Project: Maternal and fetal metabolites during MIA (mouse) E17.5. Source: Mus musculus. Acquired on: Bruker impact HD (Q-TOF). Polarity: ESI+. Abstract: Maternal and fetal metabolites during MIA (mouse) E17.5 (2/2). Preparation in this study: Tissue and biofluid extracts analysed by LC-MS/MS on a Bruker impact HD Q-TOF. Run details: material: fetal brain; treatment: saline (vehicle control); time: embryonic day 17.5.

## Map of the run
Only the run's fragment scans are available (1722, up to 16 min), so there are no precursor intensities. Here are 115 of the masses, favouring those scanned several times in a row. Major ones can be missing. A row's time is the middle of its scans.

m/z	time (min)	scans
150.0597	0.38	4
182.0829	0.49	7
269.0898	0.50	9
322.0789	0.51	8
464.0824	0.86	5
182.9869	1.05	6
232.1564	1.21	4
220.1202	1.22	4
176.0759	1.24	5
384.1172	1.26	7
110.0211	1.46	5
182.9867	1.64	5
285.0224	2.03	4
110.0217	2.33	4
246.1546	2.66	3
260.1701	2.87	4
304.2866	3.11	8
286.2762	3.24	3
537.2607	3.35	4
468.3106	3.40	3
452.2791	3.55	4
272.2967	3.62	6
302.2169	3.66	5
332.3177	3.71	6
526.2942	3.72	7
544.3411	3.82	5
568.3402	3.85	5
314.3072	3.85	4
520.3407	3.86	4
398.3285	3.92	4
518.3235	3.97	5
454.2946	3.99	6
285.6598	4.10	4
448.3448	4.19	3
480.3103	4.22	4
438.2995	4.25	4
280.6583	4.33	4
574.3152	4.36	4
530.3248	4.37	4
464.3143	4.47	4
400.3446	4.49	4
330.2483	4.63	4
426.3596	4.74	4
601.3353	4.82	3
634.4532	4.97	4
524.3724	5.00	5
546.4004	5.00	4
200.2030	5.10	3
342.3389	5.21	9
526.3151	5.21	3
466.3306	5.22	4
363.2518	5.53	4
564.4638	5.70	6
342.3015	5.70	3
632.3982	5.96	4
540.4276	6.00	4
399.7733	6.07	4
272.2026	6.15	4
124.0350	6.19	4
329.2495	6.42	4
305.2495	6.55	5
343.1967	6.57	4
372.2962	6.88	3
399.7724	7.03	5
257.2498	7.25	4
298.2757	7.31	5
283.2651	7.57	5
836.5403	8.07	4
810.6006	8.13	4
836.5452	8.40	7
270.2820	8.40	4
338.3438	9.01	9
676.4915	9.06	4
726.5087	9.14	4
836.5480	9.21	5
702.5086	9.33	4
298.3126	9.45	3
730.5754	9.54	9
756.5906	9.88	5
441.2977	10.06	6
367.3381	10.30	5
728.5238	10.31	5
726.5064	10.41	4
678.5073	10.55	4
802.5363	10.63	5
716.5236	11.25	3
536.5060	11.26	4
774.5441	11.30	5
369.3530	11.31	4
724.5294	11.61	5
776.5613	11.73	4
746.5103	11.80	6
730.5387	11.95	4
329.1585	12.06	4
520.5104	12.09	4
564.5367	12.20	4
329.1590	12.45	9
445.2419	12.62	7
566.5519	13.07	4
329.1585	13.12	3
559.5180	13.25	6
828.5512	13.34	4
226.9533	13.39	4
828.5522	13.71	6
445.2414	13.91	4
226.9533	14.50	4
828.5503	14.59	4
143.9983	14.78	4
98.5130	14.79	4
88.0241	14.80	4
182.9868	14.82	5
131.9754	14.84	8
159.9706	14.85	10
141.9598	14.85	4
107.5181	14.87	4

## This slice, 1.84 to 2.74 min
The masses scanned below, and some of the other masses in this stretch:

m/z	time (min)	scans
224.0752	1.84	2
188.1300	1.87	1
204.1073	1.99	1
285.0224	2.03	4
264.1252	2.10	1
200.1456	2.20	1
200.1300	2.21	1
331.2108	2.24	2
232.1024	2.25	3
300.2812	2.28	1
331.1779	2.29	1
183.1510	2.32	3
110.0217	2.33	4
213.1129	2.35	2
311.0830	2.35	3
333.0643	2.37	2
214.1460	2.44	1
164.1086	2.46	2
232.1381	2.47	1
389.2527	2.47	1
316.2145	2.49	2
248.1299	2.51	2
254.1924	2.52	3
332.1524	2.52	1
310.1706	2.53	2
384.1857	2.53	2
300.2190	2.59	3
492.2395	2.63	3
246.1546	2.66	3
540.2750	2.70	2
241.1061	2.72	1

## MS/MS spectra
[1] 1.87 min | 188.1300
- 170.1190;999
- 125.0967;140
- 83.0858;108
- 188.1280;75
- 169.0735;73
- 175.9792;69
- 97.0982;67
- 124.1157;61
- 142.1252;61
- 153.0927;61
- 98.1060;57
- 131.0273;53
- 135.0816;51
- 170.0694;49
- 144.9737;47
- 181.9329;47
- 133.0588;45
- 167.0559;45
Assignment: C9H18NO3+; most likely C9H17NO3 as [M+H]+. No structure assigned. Estimated probability 0.91. Likely class: Fatty Acyls. A better scan would help confirm this.
Assigned peaks:
  188.1280 C9H18NO3+ (precursor)
  170.1190 C9H16NO2+
  153.0927 C9H13O2+
  142.1252 C8H16NO+
  135.0816 C9H11O+
  125.0967 C8H13O+
  83.0858 C6H11+
Ranked candidates for C9H17NO3 [M+H]+:
  9-amino-9-oxononanoic acid, NC(=O)CCCCCCCC(=O)O: 28%
  3-(2-amino-2-oxoethyl)-5-methylhexanoic acid, CC(C)CC(CC(N)=O)CC(=O)O: 5%
  other: 67%

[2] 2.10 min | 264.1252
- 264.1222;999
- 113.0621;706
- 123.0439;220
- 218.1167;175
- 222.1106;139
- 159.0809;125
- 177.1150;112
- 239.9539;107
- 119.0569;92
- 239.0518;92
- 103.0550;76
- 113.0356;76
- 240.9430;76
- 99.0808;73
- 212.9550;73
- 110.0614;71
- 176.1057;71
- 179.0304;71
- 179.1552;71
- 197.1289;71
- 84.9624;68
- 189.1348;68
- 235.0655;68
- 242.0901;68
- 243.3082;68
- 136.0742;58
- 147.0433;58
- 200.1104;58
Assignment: Formula candidates: C14H18NO4+ 0.67. If right, neutral C14H17NO4, [M+H]+. If C14H18NO4+: fragment formulas: 200.1104 C13H14NO+, 159.0809 C11H11O+, 123.0439 C7H7O2+, 113.0621 C6H9O2+, 110.0614 C6H8NO+, 103.0550 C8H7+, 99.0808 C6H11O+. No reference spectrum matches.

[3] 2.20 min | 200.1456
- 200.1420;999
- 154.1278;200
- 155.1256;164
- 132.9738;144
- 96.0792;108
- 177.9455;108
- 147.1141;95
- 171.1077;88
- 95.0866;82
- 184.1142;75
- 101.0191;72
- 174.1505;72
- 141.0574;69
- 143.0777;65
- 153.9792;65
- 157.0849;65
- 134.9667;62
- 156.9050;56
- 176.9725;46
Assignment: Losses from the precursor: CH3NO to 155.1256. By mass alone: 95.0866 C7H11+. No formula scored well. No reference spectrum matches.

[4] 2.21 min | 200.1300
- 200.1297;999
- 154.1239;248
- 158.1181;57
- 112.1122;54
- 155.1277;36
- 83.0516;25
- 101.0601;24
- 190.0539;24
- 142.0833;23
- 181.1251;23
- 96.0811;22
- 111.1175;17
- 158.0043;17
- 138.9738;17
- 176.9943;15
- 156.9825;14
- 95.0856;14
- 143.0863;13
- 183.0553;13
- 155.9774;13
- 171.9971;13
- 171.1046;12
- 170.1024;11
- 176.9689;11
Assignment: C10H18NO3+; most likely C10H17NO3 as [M+H]+. No structure assigned. Estimated probability 0.84.
Assigned peaks:
  200.1297 C10H18NO3+ (precursor)
  171.1046 C9H15O3+
  158.1181 C8H16NO2+
  154.1239 C9H16NO+
  112.1122 C7H14N+
  111.1175 C8H15+
  101.0601 C5H9O2+
  96.0811 C6H10N+
  95.0856 C7H11+

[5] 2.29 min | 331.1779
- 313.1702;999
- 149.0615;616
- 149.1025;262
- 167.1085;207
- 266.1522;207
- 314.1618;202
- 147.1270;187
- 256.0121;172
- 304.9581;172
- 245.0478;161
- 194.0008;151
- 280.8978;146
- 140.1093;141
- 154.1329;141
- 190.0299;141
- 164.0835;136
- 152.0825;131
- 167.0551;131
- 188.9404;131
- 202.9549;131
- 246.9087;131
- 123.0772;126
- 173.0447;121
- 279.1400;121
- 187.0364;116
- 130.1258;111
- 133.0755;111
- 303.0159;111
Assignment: Losses from the precursor: H2O to 313.1702. By mass alone: 140.1093 C8H14NO+. Formula candidates: C15H28N2O4P+ 0.42; C17H23N4O3+ 0.21. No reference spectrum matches.

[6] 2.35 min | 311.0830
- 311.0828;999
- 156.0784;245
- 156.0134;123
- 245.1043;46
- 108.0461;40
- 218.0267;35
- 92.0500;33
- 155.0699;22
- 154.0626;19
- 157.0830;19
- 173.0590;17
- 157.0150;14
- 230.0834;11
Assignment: [M+H]+ of Sulfadimethoxine (C12H14N4O4S); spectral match. COc1cc(NS(=O)(=O)c2ccc(N)cc2)nc(OC)n1 Alternative with the same formula: Sulfadoxine (COc1ncnc(NS(=O)(=O)c2ccc(N)cc2)c1OC).
Assigned peaks:
  311.0828 C12H15N4O4S+ (precursor)
  245.1043 C12H13N4O2+
  218.0267 C6H8N3O4S+
  156.0784 C6H10N3O2+
  156.0134 C6H6NO2S+
  154.0626 C6H8N3O2+
  108.0461 C6H6NO+
  92.0500 C6H6N+

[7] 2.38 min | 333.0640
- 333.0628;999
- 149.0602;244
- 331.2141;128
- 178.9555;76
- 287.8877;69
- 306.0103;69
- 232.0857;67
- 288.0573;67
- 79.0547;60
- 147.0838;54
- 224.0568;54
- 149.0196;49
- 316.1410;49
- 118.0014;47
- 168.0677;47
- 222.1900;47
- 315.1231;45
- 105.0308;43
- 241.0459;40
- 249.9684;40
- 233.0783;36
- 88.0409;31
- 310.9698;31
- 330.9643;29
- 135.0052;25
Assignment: Appears at about the same time as scan 6, and the two masses fit one molecule, C12H14N4O4S, as [M+H]+ there and [M+Na]+ here. Likely Sulfadimethoxine, COc1cc(NS(=O)(=O)c2ccc(N)cc2)nc(OC)n1 (C12H14N4O4S, [M+Na]+). Another ion of the same compound would help confirm this. Estimated probability 0.74.
Assigned peaks:
  333.0628 C12H14N4NaO4S+ (precursor)
  178.9555 C4N2NaO3S+
  168.0677 C8H10NO3+
  149.0196 C7H5N2S+
  118.0014 C3HN3NaO+
  88.0409 C3H6NO2+
  79.0547 C6H7+

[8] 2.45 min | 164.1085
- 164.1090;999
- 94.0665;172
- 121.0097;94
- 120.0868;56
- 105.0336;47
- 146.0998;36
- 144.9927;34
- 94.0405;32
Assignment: Ion formula probably C10H14NO+. Estimated probability 0.51.
Assigned peaks:
  164.1090 C10H14NO+ (precursor)
  105.0336 C7H5O+
  94.0665 C6H8N+
Ranked candidates for C10H13NO [M+H]+:
  2-methyl-N-phenylpropanamide, CC(C)C(=O)Nc1ccccc1: 20%
  2,5-dimethyl-6,7-dihydro-5H-isoindol-4-one, CC1CCc2cn(C)cc2C1=O: 4%
  N-phenylbutanamide, CCCC(=O)Nc1ccccc1: 4%
  other: 72%

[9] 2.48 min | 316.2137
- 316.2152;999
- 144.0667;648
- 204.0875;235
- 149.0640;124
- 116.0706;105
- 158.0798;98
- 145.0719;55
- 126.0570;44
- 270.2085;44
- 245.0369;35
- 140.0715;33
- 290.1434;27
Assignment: C16H30NO5+; most likely C16H29NO5 as [M+H]+. No structure assigned. Estimated probability 0.94. Likely class: Carboxylic acids and derivatives.
Assigned peaks:
  316.2152 C16H30NO5+ (precursor)
  270.2085 C15H28NO3+
  204.0875 C8H14NO5+
  144.0667 C6H10NO3+
  140.0715 C7H10NO2+
  126.0570 C6H8NO2+
  116.0706 C5H10NO2+

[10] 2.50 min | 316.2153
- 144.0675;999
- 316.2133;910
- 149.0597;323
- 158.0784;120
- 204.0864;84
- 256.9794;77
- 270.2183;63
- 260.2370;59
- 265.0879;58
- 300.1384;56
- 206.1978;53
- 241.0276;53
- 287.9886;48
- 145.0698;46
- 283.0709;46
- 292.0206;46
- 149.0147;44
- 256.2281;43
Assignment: C16H30NO5+; most likely C16H29NO5 as [M+H]+. No structure assigned. A better scan would help confirm this. Estimated probability 0.72.
Assigned peaks:
  316.2133 C16H30NO5+ (precursor)
  204.0864 C8H14NO5+
  149.0597 C9H9O2+
  144.0675 C6H10NO3+

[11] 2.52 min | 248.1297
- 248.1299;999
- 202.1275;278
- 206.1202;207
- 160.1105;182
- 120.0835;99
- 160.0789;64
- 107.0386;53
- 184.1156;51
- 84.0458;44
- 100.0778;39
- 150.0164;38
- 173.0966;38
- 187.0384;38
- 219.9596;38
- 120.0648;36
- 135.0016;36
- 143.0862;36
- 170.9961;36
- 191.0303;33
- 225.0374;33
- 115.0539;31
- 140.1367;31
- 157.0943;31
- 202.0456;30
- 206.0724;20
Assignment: C14H18NO3+; most likely C14H17NO3 as [M+H]+. No structure assigned.

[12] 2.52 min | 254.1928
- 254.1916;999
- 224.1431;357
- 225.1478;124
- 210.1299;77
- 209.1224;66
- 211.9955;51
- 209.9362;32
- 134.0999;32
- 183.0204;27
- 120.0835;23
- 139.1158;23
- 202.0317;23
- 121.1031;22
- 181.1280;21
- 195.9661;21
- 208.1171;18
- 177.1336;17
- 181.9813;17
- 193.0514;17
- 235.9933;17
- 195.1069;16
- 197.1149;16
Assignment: Ion formula probably C18H24N+. A better scan would help confirm this. Estimated probability 0.71.
Assigned peaks:
  254.1916 C18H24N+ (precursor)
  224.1431 C16H18N+
  210.1299 C15H16N+
  121.1031 C9H13+

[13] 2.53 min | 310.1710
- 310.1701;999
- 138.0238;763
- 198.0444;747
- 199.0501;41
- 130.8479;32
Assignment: Formula candidates: C13H28NO5S+ 0.19. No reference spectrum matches.

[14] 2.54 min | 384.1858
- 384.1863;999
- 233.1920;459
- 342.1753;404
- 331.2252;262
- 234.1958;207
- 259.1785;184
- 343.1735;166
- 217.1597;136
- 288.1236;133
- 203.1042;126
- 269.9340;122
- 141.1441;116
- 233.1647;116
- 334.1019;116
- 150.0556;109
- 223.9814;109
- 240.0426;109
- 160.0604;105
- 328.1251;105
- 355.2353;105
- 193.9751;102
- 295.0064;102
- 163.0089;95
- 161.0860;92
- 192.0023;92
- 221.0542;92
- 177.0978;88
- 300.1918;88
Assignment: Losses from the precursor: C2H2O to 342.1753, C4H8 to 328.1251. No formula scored well. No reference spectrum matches.

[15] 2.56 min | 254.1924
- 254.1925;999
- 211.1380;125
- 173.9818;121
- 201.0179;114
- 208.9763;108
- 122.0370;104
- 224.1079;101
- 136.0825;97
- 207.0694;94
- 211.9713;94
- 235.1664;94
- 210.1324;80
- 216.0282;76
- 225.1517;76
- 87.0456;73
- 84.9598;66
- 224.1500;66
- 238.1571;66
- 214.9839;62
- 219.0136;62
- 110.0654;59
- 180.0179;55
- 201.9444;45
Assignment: The ion is C18H24N+. A better scan would help confirm this.

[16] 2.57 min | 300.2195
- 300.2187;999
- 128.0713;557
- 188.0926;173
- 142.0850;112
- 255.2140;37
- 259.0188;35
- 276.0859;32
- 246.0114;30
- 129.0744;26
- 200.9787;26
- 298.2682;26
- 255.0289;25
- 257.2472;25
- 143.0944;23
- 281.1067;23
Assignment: Ion formula probably C16H30NO4+. A better scan would help confirm this. Estimated probability 0.69.
Assigned peaks:
  300.2187 C16H30NO4+ (precursor)
  188.0926 C8H14NO4+
  128.0713 C6H10NO2+

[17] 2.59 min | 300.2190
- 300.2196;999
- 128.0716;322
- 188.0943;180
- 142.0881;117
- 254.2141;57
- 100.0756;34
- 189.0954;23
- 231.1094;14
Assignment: C16H30NO4+; most likely C16H29NO4 as [M+H]+. No structure assigned. Estimated probability 0.96. Likely class: Carboxylic acids and derivatives.
Assigned peaks:
  300.2196 C16H30NO4+ (precursor)
  254.2141 C15H28NO2+
  188.0943 C8H14NO4+
  142.0881 C7H12NO2+
  128.0716 C6H10NO2+
  100.0756 C5H10NO+
Ranked candidates for C16H29NO4 [M+H]+:
  4-(2-ethylhexoxy)-4-oxo-2-pyrrolidin-1-ylbutanoic acid, CCCCC(CC)COC(=O)CC(C(=O)O)N1CCCC1: 22%
  CCCCC(CC)COC(=O)CCN1CCCC1C(=O)O (in silico): 8%
  other: 70%

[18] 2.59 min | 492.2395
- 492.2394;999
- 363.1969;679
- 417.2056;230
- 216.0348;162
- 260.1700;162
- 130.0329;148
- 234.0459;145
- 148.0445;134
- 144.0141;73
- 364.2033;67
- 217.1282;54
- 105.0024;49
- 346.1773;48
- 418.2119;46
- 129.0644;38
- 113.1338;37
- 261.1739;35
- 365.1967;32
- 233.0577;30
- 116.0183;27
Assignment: C21H38N3O8S+; most likely C21H37N3O8S as [M+H]+. No structure assigned. Estimated probability 0.94.
Assigned peaks:
  492.2394 C21H38N3O8S+ (precursor)
  417.2056 C19H33N2O6S+
  363.1969 C16H31N2O5S+
  346.1773 C18H24N3O4+
  260.1700 C13H26NO2S+
  234.0459 C8H12NO5S+
  233.0577 C11H9N2O4+
  217.1282 C11H21O2S+
  216.0348 C8H10NO4S+
  148.0445 C5H10NO2S+
  130.0329 C5H8NOS+
  116.0183 C4H6NOS+
  113.1338 C8H17+
  105.0024 C3H5O2S+

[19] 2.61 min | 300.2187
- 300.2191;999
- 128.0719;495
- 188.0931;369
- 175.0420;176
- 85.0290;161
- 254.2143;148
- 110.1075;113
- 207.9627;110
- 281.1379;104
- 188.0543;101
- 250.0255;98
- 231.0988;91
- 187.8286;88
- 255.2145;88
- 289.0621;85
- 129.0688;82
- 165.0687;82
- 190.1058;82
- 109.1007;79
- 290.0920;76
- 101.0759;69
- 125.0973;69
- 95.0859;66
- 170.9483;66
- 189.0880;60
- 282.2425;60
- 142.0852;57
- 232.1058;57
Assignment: C16H30NO4+; most likely C16H29NO4 as [M+H]+. No structure assigned.

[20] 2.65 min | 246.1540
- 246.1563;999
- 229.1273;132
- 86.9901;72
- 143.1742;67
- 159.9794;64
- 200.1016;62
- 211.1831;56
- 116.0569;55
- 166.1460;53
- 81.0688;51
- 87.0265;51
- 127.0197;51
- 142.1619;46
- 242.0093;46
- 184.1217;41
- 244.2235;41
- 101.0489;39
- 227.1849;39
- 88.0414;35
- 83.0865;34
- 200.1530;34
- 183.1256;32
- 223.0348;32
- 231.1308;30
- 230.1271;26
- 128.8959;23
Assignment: Ion formula probably C12H24NO2S+. A better scan would help confirm this.

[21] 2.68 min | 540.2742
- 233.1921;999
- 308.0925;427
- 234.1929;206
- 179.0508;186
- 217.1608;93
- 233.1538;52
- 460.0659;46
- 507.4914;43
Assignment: C26H42N3O7S+; most likely C26H41N3O7S as [M+H]+. No structure assigned. Estimated probability 0.92. Likely class: Carboxylic acids and derivatives.
Assigned peaks:
  233.1921 C16H25O+
  217.1608 C15H21O+

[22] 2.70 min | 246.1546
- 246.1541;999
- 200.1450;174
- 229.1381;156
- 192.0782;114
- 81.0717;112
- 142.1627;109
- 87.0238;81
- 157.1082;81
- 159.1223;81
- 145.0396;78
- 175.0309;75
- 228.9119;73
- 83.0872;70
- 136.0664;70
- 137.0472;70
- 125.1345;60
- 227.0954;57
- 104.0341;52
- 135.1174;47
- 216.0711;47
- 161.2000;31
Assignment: The ion is C12H24NO2S+. A better scan would help confirm this.

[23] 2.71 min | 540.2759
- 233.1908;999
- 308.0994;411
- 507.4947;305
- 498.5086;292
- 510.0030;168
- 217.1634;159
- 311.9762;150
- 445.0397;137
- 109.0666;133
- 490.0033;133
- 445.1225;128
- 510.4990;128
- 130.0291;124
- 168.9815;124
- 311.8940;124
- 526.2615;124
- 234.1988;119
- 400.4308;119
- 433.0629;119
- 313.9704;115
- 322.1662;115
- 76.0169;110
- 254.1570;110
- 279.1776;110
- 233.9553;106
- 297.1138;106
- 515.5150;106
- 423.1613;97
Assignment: C26H42N3O7S+; most likely C26H41N3O7S as [M+H]+. No structure assigned. A better scan would help confirm this. Estimated probability 0.89.
Assigned peaks:
  526.2615 C25H40N3O7S+
  423.1613 C20H27N2O6S+
  308.0994 C15H18NO4S+
  234.1988 C14H24N3+
  217.1634 C12H25OS+
  168.9815 C3H5O6S+
  109.0666 C7H9O+

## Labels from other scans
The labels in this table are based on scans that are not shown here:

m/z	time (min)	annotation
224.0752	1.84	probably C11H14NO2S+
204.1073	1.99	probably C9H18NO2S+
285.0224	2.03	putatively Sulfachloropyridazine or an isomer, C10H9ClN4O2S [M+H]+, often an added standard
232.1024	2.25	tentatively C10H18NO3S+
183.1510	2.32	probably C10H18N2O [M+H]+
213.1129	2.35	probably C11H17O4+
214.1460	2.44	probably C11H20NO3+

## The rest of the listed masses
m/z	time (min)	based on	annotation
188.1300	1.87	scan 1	probably C9H17NO3 [M+H]+
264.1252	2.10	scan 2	no label
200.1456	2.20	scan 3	no label
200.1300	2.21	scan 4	probably C10H17NO3 [M+H]+
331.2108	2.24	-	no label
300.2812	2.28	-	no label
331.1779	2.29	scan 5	no label
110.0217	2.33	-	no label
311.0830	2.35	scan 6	putatively Sulfadimethoxine or an isomer, C12H14N4O4S [M+H]+, often an added standard
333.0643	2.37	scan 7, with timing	probably [M+Na]+ of the molecule that gives 311.0830 (putatively Sulfadimethoxine or an isomer), often an added standard
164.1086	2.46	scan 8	tentatively C10H14NO+
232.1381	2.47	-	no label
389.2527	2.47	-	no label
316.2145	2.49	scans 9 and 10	probably C16H29NO5 [M+H]+
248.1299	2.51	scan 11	probably C14H17NO3 [M+H]+
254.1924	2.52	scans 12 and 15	tentatively C18H24N+
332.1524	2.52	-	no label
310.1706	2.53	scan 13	no label
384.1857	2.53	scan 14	no label
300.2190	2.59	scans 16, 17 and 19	probably C16H29NO4 [M+H]+
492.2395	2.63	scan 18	probably C21H37N3O8S [M+H]+
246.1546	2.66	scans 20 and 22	tentatively C12H24NO2S+
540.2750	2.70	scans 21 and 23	probably C26H41N3O7S [M+H]+
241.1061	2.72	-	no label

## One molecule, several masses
- At 2.35 min, 2 masses probably come from one molecule, putatively Sulfadimethoxine or an isomer (C12H14N4O4S), often an added standard: 311.0830 [M+H]+ and 333.0643 [M+Na]+.